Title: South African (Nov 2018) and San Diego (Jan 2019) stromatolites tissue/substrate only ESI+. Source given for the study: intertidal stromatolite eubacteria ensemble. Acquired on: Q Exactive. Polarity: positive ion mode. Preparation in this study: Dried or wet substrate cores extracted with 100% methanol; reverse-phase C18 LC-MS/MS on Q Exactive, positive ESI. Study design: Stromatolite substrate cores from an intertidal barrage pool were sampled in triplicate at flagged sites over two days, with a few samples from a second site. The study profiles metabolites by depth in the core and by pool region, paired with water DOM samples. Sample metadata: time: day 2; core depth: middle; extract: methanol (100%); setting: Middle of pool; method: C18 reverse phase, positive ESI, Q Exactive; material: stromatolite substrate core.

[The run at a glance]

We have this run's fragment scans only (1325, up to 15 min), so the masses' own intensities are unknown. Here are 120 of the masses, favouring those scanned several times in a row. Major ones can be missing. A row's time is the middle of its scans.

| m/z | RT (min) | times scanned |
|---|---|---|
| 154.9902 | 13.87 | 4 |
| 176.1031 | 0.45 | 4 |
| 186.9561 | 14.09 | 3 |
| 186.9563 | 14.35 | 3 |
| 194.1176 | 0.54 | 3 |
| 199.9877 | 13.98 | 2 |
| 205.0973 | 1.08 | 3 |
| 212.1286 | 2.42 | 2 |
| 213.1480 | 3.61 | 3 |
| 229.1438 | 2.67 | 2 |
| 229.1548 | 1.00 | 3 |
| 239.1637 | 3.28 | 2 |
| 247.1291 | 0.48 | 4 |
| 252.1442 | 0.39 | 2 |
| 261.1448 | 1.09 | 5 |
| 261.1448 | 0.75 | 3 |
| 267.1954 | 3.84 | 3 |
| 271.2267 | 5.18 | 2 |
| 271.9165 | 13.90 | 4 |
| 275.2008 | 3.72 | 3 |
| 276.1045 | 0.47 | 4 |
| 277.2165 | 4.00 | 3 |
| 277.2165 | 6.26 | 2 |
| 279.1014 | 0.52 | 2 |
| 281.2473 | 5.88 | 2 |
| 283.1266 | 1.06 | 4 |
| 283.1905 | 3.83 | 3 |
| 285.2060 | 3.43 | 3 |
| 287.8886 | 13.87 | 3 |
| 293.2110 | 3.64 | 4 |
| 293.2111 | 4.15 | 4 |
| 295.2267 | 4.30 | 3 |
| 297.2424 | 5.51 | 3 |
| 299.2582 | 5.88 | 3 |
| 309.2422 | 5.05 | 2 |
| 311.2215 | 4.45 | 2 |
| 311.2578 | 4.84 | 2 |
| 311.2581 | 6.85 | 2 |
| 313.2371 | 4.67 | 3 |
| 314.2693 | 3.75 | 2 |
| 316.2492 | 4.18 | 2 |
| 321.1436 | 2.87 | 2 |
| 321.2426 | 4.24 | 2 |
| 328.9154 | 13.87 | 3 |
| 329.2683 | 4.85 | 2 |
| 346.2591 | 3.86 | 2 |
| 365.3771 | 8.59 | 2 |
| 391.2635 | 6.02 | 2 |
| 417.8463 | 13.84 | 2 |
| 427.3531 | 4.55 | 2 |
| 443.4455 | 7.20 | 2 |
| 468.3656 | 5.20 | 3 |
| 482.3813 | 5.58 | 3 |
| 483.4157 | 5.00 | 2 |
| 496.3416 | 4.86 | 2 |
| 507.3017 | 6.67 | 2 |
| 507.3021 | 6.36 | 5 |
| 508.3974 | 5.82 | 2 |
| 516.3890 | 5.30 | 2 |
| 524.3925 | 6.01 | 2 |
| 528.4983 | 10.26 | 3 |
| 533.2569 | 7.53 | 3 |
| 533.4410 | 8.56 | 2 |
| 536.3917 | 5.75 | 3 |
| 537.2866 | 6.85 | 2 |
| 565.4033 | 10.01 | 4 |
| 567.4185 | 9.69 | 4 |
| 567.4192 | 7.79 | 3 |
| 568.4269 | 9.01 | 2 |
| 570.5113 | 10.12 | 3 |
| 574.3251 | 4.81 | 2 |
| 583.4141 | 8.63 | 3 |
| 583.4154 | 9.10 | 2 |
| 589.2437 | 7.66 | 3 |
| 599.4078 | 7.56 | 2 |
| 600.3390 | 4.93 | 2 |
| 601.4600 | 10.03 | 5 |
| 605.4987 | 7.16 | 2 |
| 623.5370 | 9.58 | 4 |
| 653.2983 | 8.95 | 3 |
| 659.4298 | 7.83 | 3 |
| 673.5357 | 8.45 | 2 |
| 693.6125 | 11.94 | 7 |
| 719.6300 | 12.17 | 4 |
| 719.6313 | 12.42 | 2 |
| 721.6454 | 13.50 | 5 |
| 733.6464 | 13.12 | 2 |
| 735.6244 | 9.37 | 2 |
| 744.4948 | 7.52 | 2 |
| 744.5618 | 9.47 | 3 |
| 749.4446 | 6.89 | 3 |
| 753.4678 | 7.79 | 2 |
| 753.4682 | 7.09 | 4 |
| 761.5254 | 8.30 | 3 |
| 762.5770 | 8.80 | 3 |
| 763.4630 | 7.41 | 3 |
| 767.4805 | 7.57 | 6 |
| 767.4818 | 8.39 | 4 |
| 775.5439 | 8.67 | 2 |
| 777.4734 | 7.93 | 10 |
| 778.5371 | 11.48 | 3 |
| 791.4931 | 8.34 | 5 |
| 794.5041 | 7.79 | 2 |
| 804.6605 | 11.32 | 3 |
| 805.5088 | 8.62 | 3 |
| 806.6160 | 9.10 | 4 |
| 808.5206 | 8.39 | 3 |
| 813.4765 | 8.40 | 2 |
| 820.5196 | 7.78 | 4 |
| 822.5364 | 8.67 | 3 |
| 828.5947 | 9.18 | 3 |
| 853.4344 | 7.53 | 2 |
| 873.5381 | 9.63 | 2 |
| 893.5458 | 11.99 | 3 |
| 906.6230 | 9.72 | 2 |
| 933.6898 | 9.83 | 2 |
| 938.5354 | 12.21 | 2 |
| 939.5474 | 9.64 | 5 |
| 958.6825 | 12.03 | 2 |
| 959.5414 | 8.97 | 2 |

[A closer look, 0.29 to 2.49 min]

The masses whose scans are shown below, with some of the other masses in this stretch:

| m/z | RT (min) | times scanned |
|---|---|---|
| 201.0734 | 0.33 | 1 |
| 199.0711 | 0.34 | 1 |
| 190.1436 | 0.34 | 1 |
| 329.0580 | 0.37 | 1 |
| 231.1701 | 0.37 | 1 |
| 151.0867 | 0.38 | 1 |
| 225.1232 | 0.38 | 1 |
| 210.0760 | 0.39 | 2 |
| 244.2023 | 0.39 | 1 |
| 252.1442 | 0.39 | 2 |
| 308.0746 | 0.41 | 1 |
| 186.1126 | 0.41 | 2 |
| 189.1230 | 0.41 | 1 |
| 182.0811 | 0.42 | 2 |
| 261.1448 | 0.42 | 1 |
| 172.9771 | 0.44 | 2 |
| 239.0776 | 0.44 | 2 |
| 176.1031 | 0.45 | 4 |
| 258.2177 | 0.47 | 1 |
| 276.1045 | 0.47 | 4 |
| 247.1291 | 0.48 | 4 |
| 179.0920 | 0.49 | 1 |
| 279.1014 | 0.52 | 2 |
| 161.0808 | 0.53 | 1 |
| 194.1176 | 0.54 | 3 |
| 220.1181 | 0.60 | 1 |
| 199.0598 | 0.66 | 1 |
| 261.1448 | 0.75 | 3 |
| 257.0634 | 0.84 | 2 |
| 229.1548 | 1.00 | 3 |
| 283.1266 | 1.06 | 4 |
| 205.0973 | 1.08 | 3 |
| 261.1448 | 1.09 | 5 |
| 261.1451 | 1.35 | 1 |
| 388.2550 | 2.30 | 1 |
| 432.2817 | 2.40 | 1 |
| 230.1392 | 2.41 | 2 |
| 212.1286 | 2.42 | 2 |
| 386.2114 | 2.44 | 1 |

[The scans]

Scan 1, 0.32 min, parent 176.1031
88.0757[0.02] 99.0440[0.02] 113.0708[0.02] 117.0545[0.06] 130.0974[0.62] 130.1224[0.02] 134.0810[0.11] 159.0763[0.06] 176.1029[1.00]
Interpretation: C6H14N3O3+; most likely C6H13N3O3 as [M+H]+. No structure assigned.
Peak assignments:
  176.1029: C6H14N3O3+ (precursor)
  159.0763: C6H11N2O3+ loss of NH3
  134.0810: C5H12NO3+ loss of CH2N2
  130.0974: C5H12N3O+ loss of CH2O2
  117.0545: C5H9O3+ loss of CH5N3
Chance of each structure for C6H13N3O3 [M+H]+:
  5-Guanidino-2-hydroxypentanoic acid, N=C(N)NCCCC(O)C(=O)O (25%)
  something else (75%)

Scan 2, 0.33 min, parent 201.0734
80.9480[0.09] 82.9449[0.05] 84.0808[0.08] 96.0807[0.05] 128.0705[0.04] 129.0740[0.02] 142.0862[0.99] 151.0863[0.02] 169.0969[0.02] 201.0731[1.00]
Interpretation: Small ions: 96.0807 C6H10N+. No confident formula. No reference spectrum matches.

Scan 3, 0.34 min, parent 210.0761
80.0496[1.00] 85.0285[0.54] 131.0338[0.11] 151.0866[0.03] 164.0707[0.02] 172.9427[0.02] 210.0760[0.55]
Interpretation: C10H12NO4+; most likely C10H12NO4 as [M]+. No structure assigned.
Peak assignments:
  210.0760: C10H12NO4+ (precursor)
  131.0338: C5H7O4+ loss of C5H5N
  85.0285: C4H5O2+
  80.0496: C5H6N+
Chance of each structure for C10H12NO4 [M]+:
  O=C(O)CCC(C(=O)O)[n+]1ccccc1 (in silico) (22%)
  something else (78%)

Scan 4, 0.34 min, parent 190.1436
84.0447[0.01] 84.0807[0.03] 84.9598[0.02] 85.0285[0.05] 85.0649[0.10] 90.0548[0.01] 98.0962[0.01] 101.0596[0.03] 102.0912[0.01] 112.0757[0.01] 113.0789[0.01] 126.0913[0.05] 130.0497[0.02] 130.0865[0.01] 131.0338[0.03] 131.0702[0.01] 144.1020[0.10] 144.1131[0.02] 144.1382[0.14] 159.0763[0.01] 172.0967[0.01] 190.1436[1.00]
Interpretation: C9H20NO3+; most likely C9H19NO3 as [M+H]+. No structure assigned.
Peak assignments:
  190.1436: C9H20NO3+ (precursor)
  144.1382: C8H18NO+ loss of CH2O2
  144.1020: C7H14NO2+ loss of C2H6O
  131.0702: C6H11O3+ loss of C3H9N
  130.0865: C6H12NO2+ loss of C3H8O
  126.0913: C7H12NO+
  112.0757: C6H10NO+
  102.0912: C5H12NO+ loss of C4H8O2
  101.0596: C5H9O2+ loss of C4H11NO
  98.0962: C6H12N+ loss of C3H8O3
  90.0548: C3H8NO2+
  85.0649: C5H9O+
  85.0285: C4H5O2+
  84.0807: C5H10N+
  84.0447: C4H6NO+
Chance of each structure for C9H19NO3 [M+H]+:
  CC(C)CC(NC(C)CO)C(=O)O (18%)
  something else (82%)

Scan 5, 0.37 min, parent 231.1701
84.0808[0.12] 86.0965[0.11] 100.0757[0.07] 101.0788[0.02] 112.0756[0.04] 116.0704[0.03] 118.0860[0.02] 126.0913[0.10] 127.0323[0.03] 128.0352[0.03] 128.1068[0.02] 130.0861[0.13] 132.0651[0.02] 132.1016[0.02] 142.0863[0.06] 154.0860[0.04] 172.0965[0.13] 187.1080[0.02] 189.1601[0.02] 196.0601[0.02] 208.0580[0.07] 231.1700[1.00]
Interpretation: C11H23N2O3+; most likely C11H22N2O3 as [M+H]+. No structure assigned.
Peak assignments:
  231.1700: C11H23N2O3+ (precursor)
  189.1601: C9H21N2O2+ loss of C2H2O
  187.1080: C8H15N2O3+ loss of C3H8
  172.0965: C8H14NO3+ loss of C3H9N
  154.0860: C8H12NO2+
  142.0863: C7H12NO2+ loss of C4H11NO
  132.1016: C6H14NO2+ loss of C5H9NO
  132.0651: C5H10NO3+ loss of C6H13N
  130.0861: C6H12NO2+
  128.1068: C7H14NO+
  126.0913: C7H12NO+
  118.0860: C5H12NO2+
  116.0704: C5H10NO2+
  112.0756: C6H10NO+
  100.0757: C5H10NO+
  86.0965: C5H12N+
  84.0808: C5H10N+

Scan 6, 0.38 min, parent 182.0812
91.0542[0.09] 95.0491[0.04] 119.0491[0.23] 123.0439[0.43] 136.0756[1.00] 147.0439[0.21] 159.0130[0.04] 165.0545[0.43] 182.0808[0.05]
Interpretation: Tyrosine, C9H11NO3, [M+H]+, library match (level 2). SMILES c1(CC(N)C(=O)O)ccc(O)cc1.
Peak assignments:
  182.0808: C9H12NO3+ (precursor)
  165.0545: C9H9O3+ loss of NH3
  147.0439: C9H7O2+ loss of H2O + NH3
  136.0756: C8H10NO+ loss of CH2O2
  123.0439: C7H7O2+ loss of C2H5NO
  119.0491: C8H7O+ loss of CH5NO2
  95.0491: C6H7O+ loss of C3H5NO2
  91.0542: C7H7+ loss of C2H5NO3

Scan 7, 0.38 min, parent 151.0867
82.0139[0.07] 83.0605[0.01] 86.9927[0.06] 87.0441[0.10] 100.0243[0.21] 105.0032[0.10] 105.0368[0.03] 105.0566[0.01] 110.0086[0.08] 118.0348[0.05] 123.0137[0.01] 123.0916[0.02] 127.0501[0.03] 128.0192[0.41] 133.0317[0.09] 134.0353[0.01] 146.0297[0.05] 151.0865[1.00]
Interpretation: Tentative composition C8H11N2O+. The call may need more than this one scan.

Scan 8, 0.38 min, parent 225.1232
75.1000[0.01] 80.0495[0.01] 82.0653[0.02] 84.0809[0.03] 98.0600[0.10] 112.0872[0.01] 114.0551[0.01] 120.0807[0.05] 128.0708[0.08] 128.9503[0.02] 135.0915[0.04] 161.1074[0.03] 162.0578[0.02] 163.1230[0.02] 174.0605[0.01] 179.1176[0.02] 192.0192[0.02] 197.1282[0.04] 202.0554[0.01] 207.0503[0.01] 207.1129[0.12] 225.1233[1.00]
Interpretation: Composition C11H17N2O3+; not identified further.
Peak assignments:
  225.1233: C11H17N2O3+ (precursor)
  207.1129: C11H15N2O2+ loss of H2O
  197.1282: C10H17N2O2+ loss of CO
  179.1176: C10H15N2O+ loss of CH2O2
  163.1230: C10H15N2+ loss of CH2O3
  161.1074: C10H13N2+ loss of CH2O2 + H2O
  135.0915: C8H11N2+ loss of C3H6O3
  128.0708: C6H10NO2+ loss of C5H7NO
  120.0807: C8H10N+
  114.0551: C5H8NO2+
  98.0600: C5H8NO+
  84.0809: C5H10N+
  82.0653: C5H8N+
  80.0495: C5H6N+

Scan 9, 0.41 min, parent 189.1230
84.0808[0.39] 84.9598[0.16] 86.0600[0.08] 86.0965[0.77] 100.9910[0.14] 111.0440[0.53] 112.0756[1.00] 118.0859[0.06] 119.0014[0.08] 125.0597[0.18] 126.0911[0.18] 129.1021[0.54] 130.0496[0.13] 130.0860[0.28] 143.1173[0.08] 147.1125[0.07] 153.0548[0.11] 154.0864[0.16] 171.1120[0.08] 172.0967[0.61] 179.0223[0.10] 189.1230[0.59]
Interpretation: C8H17N2O3+; most likely C8H16N2O3 as [M+H]+. No structure assigned. Class: Carboxylic acids and derivatives.
Peak assignments:
  189.1230: C8H17N2O3+ (precursor)
  172.0967: C8H14NO3+ loss of NH3
  171.1120: C8H15N2O2+ loss of H2O
  154.0864: C8H12NO2+ loss of H2O + NH3
  147.1125: C6H15N2O2+ loss of C2H2O
  143.1173: C7H15N2O+ loss of CH2O2
  130.0860: C6H12NO2+ loss of C2H5NO
  130.0496: C5H8NO3+ loss of C3H9N
  129.1021: C6H13N2O+ loss of C2H4O2
  126.0911: C7H12NO+ loss of CH5NO2
  125.0597: C7H9O2+
  118.0859: C5H12NO2+ loss of C3H5NO
  112.0756: C6H10NO+ loss of C2H7NO2
  111.0440: C6H7O2+
  86.0965: C5H12N+
  86.0600: C4H8NO+
  84.0808: C5H10N+
Chance of each structure for C8H16N2O3 [M+H]+:
  N-alpha-acetyllysine, CC(=O)NC(CCCCN)C(=O)O (16%)
  something else (84%)

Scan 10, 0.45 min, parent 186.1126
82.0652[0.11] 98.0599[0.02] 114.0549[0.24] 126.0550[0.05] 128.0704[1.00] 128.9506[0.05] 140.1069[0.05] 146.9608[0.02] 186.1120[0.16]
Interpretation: Composition C9H16NO3+; not identified further. Class: Carboxylic acids and derivatives.
Peak assignments:
  186.1120: C9H16NO3+ (precursor)
  140.1069: C8H14NO+ loss of CH2O2
  128.0704: C6H10NO2+ loss of C3H6O
  126.0550: C6H8NO2+ loss of C3H8O
  114.0549: C5H8NO2+ loss of C4H8O
  82.0652: C5H8N+

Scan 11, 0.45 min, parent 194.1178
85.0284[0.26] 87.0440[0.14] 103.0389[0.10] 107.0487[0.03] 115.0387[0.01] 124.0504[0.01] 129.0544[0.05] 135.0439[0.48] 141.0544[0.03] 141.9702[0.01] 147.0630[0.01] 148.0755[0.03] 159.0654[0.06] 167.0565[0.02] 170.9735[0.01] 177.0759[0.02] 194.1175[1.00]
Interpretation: Composition C11H16NO2+; not identified further.
Peak assignments:
  194.1175: C11H16NO2+ (precursor)
  148.0755: C9H10NO+ loss of C2H6O
  135.0439: C8H7O2+ loss of C3H9N
  107.0487: C7H7O+ loss of C4H9NO
  87.0440: C4H7O2+
  85.0284: C4H5O2+

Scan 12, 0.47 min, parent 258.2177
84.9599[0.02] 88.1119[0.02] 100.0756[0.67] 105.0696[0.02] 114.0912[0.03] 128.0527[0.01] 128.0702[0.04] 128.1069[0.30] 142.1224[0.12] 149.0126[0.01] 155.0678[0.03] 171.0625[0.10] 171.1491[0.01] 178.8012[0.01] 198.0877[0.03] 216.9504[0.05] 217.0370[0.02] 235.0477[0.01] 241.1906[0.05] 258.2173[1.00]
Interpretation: C13H28N3O2+; most likely C13H27N3O2 as [M+H]+. No structure assigned.
Peak assignments:
  258.2173: C13H28N3O2+ (precursor)
  241.1906: C13H25N2O2+ loss of NH3
  142.1224: C8H16NO+
  128.1069: C7H14NO+
  128.0702: C6H10NO2+
  114.0912: C6H12NO+
  100.0756: C5H10NO+
Chance of each structure for C13H27N3O2 [M+H]+:
  CCCC(=O)NCCCCNCCCNC(C)=O (in silico) (12%)
  CCCC(=O)NCCCNCCCCNC(C)=O (in silico) (7%)
  something else (81%)

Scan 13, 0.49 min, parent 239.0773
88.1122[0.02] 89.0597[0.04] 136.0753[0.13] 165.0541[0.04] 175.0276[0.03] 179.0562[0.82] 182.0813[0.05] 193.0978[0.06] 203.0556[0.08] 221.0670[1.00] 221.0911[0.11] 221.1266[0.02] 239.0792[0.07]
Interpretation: C9H11N4O4+; most likely C9H10N4O4 as [M+H]+. No structure assigned.
Peak assignments:
  239.0792: C9H11N4O4+ (precursor)
  221.0670: C9H9N4O3+ loss of H2O
  203.0556: C9H7N4O2+ loss of 2 H2O
  179.0562: C7H7N4O2+ loss of C2H4O2
  136.0753: C8H10NO+
Chance of each structure for C9H10N4O4 [M+H]+:
  6-[(1S,2R)-1,2-dihydroxypropyl]-1H-pteridine-2,4-dione, CC(O)C(O)c1cnc2[nH]c(=O)[nH]c(=O)c2n1 (7%)
  O=c1[nH]c(C2OCC(O)C2O)nc2nc[nH]c12 (4%)
  something else (89%)

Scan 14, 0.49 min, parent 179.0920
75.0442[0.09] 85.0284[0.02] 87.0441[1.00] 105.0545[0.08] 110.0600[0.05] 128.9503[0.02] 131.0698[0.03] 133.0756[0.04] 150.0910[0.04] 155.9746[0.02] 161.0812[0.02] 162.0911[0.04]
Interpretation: Tentative composition C7H15O5+.
Peak assignments:
  105.0545: C4H9O3+ loss of C3H6O2
  87.0441: C4H7O2+ loss of C3H8O3
  75.0442: C3H7O2+

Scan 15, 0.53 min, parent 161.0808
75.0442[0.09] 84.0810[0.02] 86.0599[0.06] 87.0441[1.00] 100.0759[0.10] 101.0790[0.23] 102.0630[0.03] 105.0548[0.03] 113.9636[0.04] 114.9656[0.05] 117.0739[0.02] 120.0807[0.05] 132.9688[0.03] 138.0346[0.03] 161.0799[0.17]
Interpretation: C7H13O4+; most likely C7H12O4 as [M+H]+. No structure assigned.
Peak assignments:
  161.0799: C7H13O4+ (precursor)
  87.0441: C4H7O2+ loss of C3H6O2
  75.0442: C3H7O2+ loss of C4H6O2

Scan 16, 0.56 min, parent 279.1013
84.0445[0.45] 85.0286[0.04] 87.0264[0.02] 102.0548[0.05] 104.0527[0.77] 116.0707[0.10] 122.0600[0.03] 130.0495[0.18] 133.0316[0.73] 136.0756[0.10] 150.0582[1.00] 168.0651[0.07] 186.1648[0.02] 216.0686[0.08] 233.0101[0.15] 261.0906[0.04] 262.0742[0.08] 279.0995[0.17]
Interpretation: gamma-Glutamylmethionine, C10H18N2O5S, [M+H]+, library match (level 2). SMILES CSCCC(NC(=O)CCC(N)C(=O)O)C(=O)O. Belongs to Carboxylic acids and derivatives.
Peak assignments:
  279.0995: C10H19N2O5S+ (precursor)
  262.0742: C10H16NO5S+ loss of NH3
  261.0906: C10H17N2O4S+ loss of H2O
  216.0686: C9H14NO3S+ loss of CH5NO2
  168.0651: C8H10NO3+
  150.0582: C5H12NO2S+ (*NC(CCSC)C(=O)O)
  133.0316: C5H9O2S+ (*C(CCSC)C(=O)O)
  130.0495: C5H8NO3+ (*C(=O)CCC(N)C(=O)O)
  122.0600: C7H8NO+
  104.0527: C4H10NS+
  102.0548: C4H8NO2+ (*CCC(N)C(=O)O)
  87.0264: C4H7S+
  85.0286: C4H5O2+
  84.0445: C4H6NO+

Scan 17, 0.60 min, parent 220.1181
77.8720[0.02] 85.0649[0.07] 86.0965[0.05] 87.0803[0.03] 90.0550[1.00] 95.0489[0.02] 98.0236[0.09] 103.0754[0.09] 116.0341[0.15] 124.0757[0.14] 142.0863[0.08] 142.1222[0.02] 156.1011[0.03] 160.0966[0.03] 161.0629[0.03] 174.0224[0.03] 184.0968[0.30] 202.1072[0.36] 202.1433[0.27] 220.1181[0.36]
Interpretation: Putatively pantothenic acid (C9H17NO5, [M+H]+): CC(C)(CO)C(O)C(=O)NCCC(=O)O.
Peak assignments:
  220.1181: C9H18NO5+ (precursor)
  202.1072: C9H16NO4+ loss of H2O
  184.0968: C9H14NO3+ loss of 2 H2O
  160.0966: C7H14NO3+ (*CNC(=O)C(O)C(C)(C)CO)
  156.1011: C8H14NO2+ loss of CH2O2 + H2O
  142.0863: C7H12NO2+ loss of C2H6O3
  124.0757: C7H10NO+
  116.0341: C4H6NO3+ (*C(=O)NCCC(=O)O)
  103.0754: C5H11O2+ (*C(O)C(C)(C)CO)
  98.0236: C4H4NO2+
  95.0489: C6H7O+
  90.0550: C3H8NO2+
  87.0803: C5H11O+
  86.0965: C5H12N+
  85.0649: C5H9O+

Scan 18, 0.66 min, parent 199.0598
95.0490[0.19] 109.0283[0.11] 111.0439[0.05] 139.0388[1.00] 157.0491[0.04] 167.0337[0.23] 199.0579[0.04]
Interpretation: C9H11O5+; most likely C9H10O5 as [M+H]+. No structure assigned.
Peak assignments:
  199.0579: C9H11O5+ (precursor)
  167.0337: C8H7O4+ loss of CH4O
  139.0388: C7H7O3+ loss of C2H4O2
  111.0439: C6H7O2+ loss of C3H4O3
  109.0283: C6H5O2+ loss of C3H6O3
  95.0490: C6H7O+

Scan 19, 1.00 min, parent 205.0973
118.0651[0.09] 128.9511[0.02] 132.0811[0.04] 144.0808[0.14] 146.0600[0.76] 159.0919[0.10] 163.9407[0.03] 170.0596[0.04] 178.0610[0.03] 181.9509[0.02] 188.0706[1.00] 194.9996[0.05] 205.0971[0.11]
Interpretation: Neutral formula C11H12N2O2 ([M+H]+); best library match Tryptophan, SMILES NC(Cc1c[nH]c2ccccc12)C(=O)O. Alternative with the same formula: O=C(O)CNCc1c[nH]c2ccccc12.
Peak assignments:
  205.0971: C11H13N2O2+ (precursor)
  188.0706: C11H10NO2+ loss of NH3
  170.0596: C11H8NO+ loss of H2O + NH3
  159.0919: C10H11N2+ loss of CH2O2
  146.0600: C9H8NO+ loss of C2H5NO
  144.0808: C10H10N+ loss of CH3NO2
  132.0811: C9H10N+ loss of C2H3NO2
  118.0651: C8H8N+ loss of C3H5NO2

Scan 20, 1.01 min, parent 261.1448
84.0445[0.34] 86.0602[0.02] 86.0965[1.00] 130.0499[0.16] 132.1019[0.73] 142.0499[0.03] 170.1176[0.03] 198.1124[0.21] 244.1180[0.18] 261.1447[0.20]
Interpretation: Neutral formula C11H20N2O5 ([M+H]+); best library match gamma-Glutamylleucine, SMILES CC(C)CC(NC(=O)CCC(N)C(=O)O)C(=O)O. No standard was run, so an isomer is possible.
Peak assignments:
  261.1447: C11H21N2O5+ (precursor)
  244.1180: C11H18NO5+ loss of NH3
  198.1124: C10H16NO3+ loss of CH5NO2
  170.1176: C9H16NO2+ loss of C2H5NO3
  142.0499: C6H8NO3+
  132.1019: C6H14NO2+
  130.0499: C5H8NO3+
  86.0965: C5H12N+
  86.0602: C4H8NO+
  84.0445: C4H6NO+

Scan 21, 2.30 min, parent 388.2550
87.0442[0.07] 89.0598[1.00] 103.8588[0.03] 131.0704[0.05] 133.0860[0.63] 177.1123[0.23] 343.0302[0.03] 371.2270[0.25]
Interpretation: Best structure, with high confidence: Octaethylene glycol, OCCOCCOCCOCCOCCOCCOCCOCCO (C16H34O9, [M+NH4]+). Class: Organooxygen compounds.
Peak assignments:
  371.2270: C16H35O9+ loss of NH3
  177.1123: C8H17O4+ (*CCOCCOCCOCCO)
  133.0860: C6H13O3+ (*CCOCCOCCO)
  131.0704: C6H11O3+
  89.0598: C4H9O2+ (*CCOCCO)
  87.0442: C4H7O2+
Chance of each structure for C16H34O9 [M+NH4]+:
  Octaethylene glycol, OCCOCCOCCOCCOCCOCCOCCOCCO (90%)
  something else (10%)

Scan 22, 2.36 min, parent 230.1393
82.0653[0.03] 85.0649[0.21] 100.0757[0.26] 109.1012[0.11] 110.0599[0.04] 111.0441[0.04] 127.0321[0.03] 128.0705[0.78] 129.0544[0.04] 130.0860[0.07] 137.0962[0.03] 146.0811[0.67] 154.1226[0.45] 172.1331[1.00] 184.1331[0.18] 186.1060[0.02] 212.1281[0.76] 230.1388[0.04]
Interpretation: C11H20NO4+; most likely C11H19NO4 as [M+H]+. No structure assigned.
Peak assignments:
  230.1388: C11H20NO4+ (precursor)
  212.1281: C11H18NO3+ loss of H2O
  184.1331: C10H18NO2+ loss of CH2O2
  172.1331: C9H18NO2+ loss of C2H2O2
  154.1226: C9H16NO+ loss of C2H4O3
  146.0811: C6H12NO3+ loss of C5H8O
  130.0860: C6H12NO2+
  129.0544: C6H9O3+
  128.0705: C6H10NO2+
  111.0441: C6H7O2+
  110.0599: C6H8NO+
  109.1012: C8H13+
  100.0757: C5H10NO+
  85.0649: C5H9O+

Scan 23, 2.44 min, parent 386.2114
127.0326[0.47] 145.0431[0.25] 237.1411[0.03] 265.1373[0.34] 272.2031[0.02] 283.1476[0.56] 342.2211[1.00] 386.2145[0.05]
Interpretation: Neutral losses: CO2 to 342.2211. Ranked ion formulas (unconfirmed): C18H32N3O4S+ 0.24. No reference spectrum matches.

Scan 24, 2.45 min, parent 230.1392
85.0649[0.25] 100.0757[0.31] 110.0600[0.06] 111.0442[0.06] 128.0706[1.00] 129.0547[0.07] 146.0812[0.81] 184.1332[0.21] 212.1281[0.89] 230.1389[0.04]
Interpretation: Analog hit: Alaremycin 2 | CC(=O)NC(C)C(=O)CCC(=O)O | [M+H]+ | delta +42.0470 | +C3H6. That gives C11H19NO4 ([M+H]+). Treat the relationship as a lead only.
Peak assignments:
  230.1389: C11H20NO4+ (precursor)
  212.1281: C11H18NO3+ loss of H2O
  184.1332: C10H18NO2+ loss of CH2O2
  146.0812: C6H12NO3+ loss of C5H8O
  129.0547: C6H9O3+
  128.0706: C6H10NO2+
  111.0442: C6H7O2+
  110.0600: C6H8NO+
  100.0757: C5H10NO+
  85.0649: C5H9O+

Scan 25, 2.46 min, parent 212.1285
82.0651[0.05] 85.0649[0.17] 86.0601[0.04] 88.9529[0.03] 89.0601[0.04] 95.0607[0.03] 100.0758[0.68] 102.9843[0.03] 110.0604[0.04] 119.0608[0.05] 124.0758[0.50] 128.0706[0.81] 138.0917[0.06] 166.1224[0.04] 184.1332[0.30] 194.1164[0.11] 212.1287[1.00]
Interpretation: Elutes with scan 22, and together they fit one molecule, C11H19NO4, as [M+H]+ there and [M+H-H2O]+ here. That would make the ion C11H18NO3+.
Peak assignments:
  212.1287: C11H18NO3+ (precursor)
  184.1332: C10H18NO2+ loss of CO
  166.1224: C10H16NO+ loss of CH2O2
  128.0706: C6H10NO2+ loss of C5H8O
  124.0758: C7H10NO+ loss of C4H8O2
  110.0604: C6H8NO+
  100.0758: C5H10NO+
  86.0601: C4H8NO+
  85.0649: C5H9O+
  82.0651: C5H8N+

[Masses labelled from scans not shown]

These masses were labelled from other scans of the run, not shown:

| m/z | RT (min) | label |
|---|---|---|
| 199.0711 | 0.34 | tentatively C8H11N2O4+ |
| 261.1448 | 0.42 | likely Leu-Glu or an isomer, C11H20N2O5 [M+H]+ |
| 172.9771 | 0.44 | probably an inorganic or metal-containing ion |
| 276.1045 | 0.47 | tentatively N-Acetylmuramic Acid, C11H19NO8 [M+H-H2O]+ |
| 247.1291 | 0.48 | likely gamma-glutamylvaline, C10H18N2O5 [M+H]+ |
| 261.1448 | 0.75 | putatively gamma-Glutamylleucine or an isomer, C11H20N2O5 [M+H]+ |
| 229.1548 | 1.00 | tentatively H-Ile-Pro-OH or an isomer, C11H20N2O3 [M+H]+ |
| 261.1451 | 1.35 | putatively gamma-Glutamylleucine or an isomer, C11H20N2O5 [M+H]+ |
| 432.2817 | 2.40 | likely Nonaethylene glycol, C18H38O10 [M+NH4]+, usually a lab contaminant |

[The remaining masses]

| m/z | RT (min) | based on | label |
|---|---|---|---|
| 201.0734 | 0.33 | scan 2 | unassigned |
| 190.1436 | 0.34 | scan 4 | probably C9H19NO3 [M+H]+ |
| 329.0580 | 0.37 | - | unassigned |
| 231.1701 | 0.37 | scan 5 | probably C11H22N2O3 [M+H]+ |
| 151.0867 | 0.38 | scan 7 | tentatively C8H11N2O+ |
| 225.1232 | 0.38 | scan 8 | C11H17N2O3+ |
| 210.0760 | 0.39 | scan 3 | probably C10H12NO4 [M]+ |
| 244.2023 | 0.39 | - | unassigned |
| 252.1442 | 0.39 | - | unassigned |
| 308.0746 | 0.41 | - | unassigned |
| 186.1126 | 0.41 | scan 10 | C9H16NO3+ |
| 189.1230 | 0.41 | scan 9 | probably C8H16N2O3 [M+H]+ |
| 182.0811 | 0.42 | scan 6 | putatively Tyrosine, C9H11NO3 [M+H]+ |
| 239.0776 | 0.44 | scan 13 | probably C9H10N4O4 [M+H]+ |
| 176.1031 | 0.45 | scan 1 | probably C6H13N3O3 [M+H]+ |
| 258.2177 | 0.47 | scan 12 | probably C13H27N3O2 [M+H]+ |
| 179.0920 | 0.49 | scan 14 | tentatively C7H15O5+ |
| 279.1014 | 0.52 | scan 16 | putatively gamma-Glutamylmethionine, C10H18N2O5S [M+H]+ |
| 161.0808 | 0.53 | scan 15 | probably C7H12O4 [M+H]+ |
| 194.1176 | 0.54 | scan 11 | C11H16NO2+ |
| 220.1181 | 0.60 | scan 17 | putatively pantothenic acid, C9H17NO5 [M+H]+ |
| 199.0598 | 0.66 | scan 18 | probably C9H10O5 [M+H]+ |
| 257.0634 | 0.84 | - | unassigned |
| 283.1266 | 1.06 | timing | probably [M+Na]+ of the molecule that gives 261.1448 (putatively gamma-Glutamylleucine or an isomer) |
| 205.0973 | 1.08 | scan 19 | putatively Tryptophan or an isomer, C11H12N2O2 [M+H]+ |
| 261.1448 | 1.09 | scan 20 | putatively gamma-Glutamylleucine or an isomer, C11H20N2O5 [M+H]+ |
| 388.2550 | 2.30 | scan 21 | Octaethylene glycol, C16H34O9 [M+NH4]+, usually a lab contaminant |
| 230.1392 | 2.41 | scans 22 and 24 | probably C11H19NO4 [M+H]+ |
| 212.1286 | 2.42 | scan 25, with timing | probably [M+H-H2O]+ of the molecule that gives 230.1392 (C11H19NO4) |
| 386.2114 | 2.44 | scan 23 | unassigned |

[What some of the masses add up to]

- At 1.09 min, 2 masses probably come from one molecule, putatively gamma-Glutamylleucine or an isomer (C11H20N2O5): 261.1448 [M+H]+ and 283.1266 [M+Na]+.
- At 2.41 min, 2 masses probably come from one molecule, C11H19NO4: 230.1392 [M+H]+ and 212.1286 [M+H-H2O]+.